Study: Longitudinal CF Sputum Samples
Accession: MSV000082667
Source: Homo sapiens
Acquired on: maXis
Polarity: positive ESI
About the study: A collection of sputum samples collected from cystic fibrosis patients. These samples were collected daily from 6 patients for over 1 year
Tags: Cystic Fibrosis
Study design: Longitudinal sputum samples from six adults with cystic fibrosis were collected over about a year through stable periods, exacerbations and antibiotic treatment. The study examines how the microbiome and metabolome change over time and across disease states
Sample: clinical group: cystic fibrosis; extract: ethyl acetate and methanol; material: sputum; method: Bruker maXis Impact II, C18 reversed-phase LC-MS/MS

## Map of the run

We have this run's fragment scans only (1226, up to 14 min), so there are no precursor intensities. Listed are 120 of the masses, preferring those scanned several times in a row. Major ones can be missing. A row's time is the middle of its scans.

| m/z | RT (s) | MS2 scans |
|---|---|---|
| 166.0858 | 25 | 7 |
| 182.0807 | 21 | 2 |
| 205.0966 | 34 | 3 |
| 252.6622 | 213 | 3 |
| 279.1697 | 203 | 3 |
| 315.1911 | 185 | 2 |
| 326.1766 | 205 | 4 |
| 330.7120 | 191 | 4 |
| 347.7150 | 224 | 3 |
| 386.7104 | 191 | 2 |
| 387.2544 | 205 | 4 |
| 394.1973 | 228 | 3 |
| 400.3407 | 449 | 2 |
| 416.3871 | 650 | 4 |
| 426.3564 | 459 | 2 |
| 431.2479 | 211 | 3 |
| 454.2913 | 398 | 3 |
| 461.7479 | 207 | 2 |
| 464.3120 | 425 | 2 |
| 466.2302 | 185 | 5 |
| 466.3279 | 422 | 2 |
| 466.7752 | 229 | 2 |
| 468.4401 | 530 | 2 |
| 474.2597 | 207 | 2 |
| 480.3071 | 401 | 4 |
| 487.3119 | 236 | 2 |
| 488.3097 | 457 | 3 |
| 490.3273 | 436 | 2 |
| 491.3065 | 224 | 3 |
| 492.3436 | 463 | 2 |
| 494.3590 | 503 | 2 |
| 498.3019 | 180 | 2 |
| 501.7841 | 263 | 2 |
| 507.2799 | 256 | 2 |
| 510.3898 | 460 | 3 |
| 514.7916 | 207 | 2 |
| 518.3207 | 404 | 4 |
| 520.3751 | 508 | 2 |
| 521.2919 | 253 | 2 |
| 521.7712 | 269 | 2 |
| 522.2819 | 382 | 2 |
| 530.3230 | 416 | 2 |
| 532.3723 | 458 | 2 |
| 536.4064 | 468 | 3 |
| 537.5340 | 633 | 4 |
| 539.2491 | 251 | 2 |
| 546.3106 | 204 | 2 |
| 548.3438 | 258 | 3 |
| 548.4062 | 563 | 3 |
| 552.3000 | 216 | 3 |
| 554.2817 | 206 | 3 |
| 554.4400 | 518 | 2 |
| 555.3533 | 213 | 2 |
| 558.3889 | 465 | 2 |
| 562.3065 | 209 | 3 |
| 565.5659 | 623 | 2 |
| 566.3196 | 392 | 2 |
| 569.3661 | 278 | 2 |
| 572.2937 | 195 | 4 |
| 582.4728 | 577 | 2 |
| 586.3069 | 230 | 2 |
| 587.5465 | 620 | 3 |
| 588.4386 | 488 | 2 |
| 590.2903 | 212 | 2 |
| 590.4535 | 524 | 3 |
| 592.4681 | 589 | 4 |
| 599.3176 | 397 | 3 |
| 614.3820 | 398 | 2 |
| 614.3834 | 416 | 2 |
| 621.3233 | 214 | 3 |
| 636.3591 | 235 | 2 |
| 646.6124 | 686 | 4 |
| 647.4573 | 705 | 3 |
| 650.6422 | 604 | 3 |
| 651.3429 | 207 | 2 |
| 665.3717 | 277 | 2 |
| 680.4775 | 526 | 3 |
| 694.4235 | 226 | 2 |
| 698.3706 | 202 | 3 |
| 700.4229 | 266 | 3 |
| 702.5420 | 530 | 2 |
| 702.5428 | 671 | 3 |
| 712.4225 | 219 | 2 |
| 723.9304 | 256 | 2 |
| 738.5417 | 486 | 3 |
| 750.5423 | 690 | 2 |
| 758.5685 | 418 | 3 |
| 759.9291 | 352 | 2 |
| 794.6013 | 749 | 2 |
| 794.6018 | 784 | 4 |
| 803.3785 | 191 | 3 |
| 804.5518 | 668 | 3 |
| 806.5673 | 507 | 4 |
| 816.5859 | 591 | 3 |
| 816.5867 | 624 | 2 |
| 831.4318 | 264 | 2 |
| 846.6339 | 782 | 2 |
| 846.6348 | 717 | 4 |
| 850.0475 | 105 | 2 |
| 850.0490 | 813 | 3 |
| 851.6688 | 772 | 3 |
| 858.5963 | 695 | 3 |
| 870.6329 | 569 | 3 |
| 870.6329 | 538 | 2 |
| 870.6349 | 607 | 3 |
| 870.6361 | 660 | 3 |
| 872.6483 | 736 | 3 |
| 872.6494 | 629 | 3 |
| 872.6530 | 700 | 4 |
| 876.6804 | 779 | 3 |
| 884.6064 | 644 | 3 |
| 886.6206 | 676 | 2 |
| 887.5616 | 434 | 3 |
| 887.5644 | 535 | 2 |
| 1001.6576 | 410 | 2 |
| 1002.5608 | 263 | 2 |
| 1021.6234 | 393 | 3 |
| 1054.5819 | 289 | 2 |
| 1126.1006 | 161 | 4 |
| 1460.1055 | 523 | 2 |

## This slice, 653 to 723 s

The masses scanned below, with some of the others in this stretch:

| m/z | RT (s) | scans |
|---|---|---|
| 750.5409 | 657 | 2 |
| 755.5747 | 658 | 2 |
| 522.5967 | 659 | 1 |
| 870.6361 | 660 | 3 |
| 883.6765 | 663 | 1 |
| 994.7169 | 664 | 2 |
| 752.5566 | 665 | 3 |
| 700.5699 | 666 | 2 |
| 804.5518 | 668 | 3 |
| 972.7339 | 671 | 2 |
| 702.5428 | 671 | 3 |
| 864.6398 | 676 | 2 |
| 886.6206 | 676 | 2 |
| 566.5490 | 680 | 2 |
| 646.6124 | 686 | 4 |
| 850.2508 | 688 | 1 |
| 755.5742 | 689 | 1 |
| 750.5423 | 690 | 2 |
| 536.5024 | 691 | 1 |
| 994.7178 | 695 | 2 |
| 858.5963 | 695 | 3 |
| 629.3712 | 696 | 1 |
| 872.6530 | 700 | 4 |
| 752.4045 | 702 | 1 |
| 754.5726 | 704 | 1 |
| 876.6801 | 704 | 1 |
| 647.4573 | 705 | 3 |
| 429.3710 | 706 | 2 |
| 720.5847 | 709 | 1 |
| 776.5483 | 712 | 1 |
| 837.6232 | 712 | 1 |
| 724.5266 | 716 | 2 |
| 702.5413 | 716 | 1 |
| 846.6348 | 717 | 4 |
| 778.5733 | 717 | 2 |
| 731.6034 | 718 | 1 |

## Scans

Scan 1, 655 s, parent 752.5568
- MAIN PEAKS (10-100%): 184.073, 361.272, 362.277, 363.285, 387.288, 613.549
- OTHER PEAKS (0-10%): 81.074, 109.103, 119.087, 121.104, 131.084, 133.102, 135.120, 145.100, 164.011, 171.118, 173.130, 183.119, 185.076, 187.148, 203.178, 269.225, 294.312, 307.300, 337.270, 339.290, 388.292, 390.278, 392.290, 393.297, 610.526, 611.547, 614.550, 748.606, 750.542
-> Ion formula C43H79NO7P+; adduct and structure open. Likely class: Glycerophospholipids.
Peak formulas, by exact mass: 390.278 C27H36NO+ | 387.288 C25H39O3+ | 361.272 C23H37O3+ | 269.225 C20H29+ | 203.178 C15H23+ | 184.073 C5H15NO4P+

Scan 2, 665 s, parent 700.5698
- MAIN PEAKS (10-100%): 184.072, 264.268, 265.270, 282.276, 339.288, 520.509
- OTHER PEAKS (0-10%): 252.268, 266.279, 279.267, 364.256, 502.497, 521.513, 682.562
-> Lipid: HexCer 18:1;O2/16:0 (C40H77NO8, [M+H]+).
Peak formulas, by exact mass: 520.509 C34H66NO2+ | 502.497 C34H64NO+ | 339.288 C21H39O3+ | 264.268 C18H34N+ | 252.268 C17H34N+

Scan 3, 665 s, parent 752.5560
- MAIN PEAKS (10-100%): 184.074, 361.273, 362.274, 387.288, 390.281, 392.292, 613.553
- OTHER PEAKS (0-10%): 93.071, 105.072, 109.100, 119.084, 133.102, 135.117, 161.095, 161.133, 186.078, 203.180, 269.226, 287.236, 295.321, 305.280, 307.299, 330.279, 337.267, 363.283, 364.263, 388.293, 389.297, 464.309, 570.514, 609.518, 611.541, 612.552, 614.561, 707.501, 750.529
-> Ion formula C43H79NO7P+; adduct and structure open. Likely class: Glycerophospholipids.
Peak formulas, by exact mass: 707.501 C41H72O7P+ (loss of C2H7N) | 613.553 C41H73O3+ | 609.518 C34H74O6P+ | 387.288 C25H39O3+ | 364.263 C25H34NO+ | 361.273 C23H37O3+ | 307.299 C21H39O+ | 287.236 C20H31O+ | 269.226 C20H29+ | 203.180 C15H23+ | 161.095 C11H13O+

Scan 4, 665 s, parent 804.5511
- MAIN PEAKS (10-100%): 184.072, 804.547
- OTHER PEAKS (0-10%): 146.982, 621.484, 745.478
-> Lipid PC 38:7 (C46H78NO8P, [M+H]+); chains and positions are not fixed.
Peak formulas, by exact mass: 804.547 C46H79NO8P+ precursor | 745.478 C43H70O8P+ (loss of C3H9N) | 184.072 C5H15NO4P+

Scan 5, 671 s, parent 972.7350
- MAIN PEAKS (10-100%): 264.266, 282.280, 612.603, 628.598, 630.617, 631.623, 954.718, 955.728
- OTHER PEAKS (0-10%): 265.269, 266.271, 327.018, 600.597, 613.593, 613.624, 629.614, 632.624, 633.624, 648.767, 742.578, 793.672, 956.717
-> Ion C54H102NO13+, likely [M+H]+ of C54H101NO13; structure open. Likely class: Sphingolipids.
Peak formulas, by exact mass: 955.728 C54H101NO12+• | 954.718 C54H100NO12+ (loss of H2O) | 793.672 C45H93O10+ | 742.578 C42H80NO9+ | 630.617 C42H80NO2+

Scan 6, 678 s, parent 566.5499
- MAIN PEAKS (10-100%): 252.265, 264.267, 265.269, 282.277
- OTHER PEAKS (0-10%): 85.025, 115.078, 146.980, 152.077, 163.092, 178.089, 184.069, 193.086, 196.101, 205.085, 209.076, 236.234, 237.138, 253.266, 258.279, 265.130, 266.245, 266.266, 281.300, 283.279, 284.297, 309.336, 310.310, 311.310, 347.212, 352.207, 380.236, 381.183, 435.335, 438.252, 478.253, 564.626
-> Lipid: Cer 18:1;O2/18:0 (C36H71NO3, [M+H]+).
Peak formulas, by exact mass: 310.310 C20H40NO+ | 282.277 C18H36NO+ | 264.267 C18H34N+

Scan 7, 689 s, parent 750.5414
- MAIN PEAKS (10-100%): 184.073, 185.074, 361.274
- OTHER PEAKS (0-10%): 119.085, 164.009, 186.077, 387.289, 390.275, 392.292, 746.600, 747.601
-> Ion formula C43H77NO7P+; adduct and structure open. Likely class: Glycerophospholipids.
Peak formulas, by exact mass: 390.275 C20H41NO4P+ | 387.289 C25H39O3+ | 361.274 C23H37O3+ | 184.073 C5H15NO4P+

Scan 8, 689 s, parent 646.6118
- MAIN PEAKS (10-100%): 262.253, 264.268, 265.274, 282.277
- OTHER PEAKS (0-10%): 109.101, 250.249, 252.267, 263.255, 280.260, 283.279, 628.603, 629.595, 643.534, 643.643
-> Fragments are those of a ceramide. Mass fits Cer 42:3;O2, C42H79NO3, as [M+H]+. Only the total of carbons and double bonds is known.
Peak formulas, by exact mass: 628.603 C42H78NO2+ (loss of H2O) | 282.277 C18H36NO+ | 264.268 C18H34N+ | 262.253 C18H32N+ | 252.267 C17H34N+

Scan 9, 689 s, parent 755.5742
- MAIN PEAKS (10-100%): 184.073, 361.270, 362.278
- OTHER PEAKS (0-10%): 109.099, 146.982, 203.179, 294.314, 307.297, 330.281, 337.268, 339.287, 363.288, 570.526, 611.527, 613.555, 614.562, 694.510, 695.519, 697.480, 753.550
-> Ion formula probably C43H81NO7P+. What was isolated is the M+1 isotope of that ion.

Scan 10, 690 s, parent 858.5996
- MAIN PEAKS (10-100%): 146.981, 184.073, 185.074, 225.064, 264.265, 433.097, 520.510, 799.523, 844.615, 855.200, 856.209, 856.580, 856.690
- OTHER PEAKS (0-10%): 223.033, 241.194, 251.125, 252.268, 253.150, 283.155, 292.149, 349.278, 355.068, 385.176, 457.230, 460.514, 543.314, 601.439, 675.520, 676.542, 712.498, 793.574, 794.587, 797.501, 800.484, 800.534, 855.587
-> Probably PC 42:8, C50H84NO8P, as [M+H]+.

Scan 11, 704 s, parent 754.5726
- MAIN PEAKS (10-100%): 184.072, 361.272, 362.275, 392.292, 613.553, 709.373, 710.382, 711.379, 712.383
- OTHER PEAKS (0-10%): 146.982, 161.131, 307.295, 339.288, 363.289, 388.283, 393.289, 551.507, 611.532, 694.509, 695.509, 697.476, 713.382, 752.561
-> Ion formula probably C43H81NO7P+. A better scan would help confirm this. Much of the strong signal is not assigned to this ion.

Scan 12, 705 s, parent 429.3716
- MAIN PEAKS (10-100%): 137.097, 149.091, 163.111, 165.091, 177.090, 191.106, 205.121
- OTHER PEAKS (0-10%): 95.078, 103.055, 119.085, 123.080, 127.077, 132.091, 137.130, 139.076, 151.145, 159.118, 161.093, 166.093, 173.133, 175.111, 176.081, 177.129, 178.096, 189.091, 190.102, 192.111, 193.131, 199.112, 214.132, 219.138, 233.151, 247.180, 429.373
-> Ion formula C29H49O2+; adduct and structure open. Likely class: Prenol lipids.
Candidates for C29H48O2 [M+H]+, with the chance of each: Cc1c(C)c2c(c(C)c1O)CCC(C)(C=CCC(C)CCCC(C)CCCC(C)C)O2, p=0.26 | something else, p=0.74
Peak formulas, by exact mass: 429.373 C29H49O2+ precursor | 219.138 C14H19O2+ | 205.121 C13H17O2+ | 191.106 C12H15O2+ | 189.091 C12H13O2+ | 177.090 C11H13O2+ | 165.091 C10H13O2+ | 163.111 C11H15O+ | 123.080 C8H11O+ | 119.085 C9H11+

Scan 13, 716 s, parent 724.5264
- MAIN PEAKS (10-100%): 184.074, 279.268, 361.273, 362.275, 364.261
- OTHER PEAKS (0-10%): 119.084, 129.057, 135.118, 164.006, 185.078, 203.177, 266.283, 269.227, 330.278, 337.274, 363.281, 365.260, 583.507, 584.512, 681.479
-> Ion formula C41H75NO7P+; adduct and structure open. Likely class: Glycerophospholipids.
Peak formulas, by exact mass: 583.507 C39H67O3+ | 364.261 C18H39NO4P+ | 361.273 C23H37O3+ | 337.274 C21H37O3+ | 330.278 C22H36NO+ | 279.268 C19H35O+ | 266.283 C18H36N+ | 184.074 C5H15NO4P+

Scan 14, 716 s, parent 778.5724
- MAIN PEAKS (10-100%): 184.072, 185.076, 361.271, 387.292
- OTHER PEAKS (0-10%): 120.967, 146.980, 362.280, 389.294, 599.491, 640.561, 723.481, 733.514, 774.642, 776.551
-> Ion C45H81NO7P+, likely [M+H]+ of C45H80NO7P; structure open. Likely class: Glycerophospholipids.
Peak formulas, by exact mass: 362.280 C19H41NO3P+ | 184.072 C5H15NO4P+

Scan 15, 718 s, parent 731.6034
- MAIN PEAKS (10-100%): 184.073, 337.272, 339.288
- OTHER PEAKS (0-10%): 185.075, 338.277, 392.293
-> Level 3: SM 36:1;O2 | C41H83N2O6P | [M+H]+.
Peak formulas, by exact mass: 392.293 C27H38NO+ | 339.288 C21H39O3+ | 337.272 C21H37O3+ | 184.073 C5H15NO4P+

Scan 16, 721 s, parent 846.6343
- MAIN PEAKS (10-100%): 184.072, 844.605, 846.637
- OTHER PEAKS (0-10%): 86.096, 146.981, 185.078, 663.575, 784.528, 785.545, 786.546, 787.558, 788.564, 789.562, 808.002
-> Ion formula probably C50H89NO7P+. A better scan would help confirm this.
Peak formulas, by exact mass: 846.637 C50H89NO7P+ precursor | 787.558 C47H80O7P+ (loss of C3H9N)

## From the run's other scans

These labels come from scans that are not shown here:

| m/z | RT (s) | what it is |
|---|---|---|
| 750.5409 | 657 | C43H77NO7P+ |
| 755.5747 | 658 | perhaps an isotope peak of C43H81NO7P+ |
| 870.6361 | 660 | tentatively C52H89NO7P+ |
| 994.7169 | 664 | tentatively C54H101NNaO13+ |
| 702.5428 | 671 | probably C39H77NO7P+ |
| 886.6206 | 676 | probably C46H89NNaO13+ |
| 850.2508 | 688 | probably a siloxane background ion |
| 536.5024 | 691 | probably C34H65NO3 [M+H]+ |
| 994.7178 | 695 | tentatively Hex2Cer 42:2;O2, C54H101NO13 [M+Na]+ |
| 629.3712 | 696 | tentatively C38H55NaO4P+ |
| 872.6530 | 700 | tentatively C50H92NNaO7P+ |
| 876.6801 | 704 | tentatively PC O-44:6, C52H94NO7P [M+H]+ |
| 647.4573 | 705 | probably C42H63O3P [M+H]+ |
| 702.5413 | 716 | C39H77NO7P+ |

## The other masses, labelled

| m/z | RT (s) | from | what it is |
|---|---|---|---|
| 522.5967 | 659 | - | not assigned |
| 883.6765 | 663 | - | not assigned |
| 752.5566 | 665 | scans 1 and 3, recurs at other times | C43H79NO7P+ (perhaps background, or a peak's tail) |
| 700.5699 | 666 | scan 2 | HexCer 18:1;O2/16:0, C40H77NO8 [M+H]+ |
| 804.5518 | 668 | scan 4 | PC 38:7, C46H78NO8P [M+H]+ |
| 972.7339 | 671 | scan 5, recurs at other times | probably C54H101NO13 [M+H]+ (perhaps background, or a peak's tail) |
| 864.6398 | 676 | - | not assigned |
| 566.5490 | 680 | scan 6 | Cer 18:1;O2/18:0, C36H71NO3 [M+H]+ |
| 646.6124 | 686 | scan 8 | Cer 42:3;O2, C42H79NO3 [M+H]+ |
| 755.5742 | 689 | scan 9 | perhaps an isotope peak of C43H81NO7P+ |
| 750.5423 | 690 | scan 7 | C43H77NO7P+ |
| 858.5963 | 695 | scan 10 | likely PC 42:8, C50H84NO8P [M+H]+ |
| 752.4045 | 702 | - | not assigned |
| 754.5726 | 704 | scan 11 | tentatively C43H81NO7P+ (the spectrum may be mixed) |
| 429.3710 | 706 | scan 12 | C29H49O2+ |
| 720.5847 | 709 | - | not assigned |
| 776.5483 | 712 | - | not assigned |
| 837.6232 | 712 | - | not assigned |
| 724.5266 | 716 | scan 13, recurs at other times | C41H75NO7P+ (perhaps background, or a peak's tail) |
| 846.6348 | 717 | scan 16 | tentatively C50H89NO7P+ |
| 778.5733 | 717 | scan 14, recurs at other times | probably C45H80NO7P [M+H]+ (perhaps background, or a peak's tail) |
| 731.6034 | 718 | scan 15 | SM 36:1;O2, C41H83N2O6P [M+H]+ |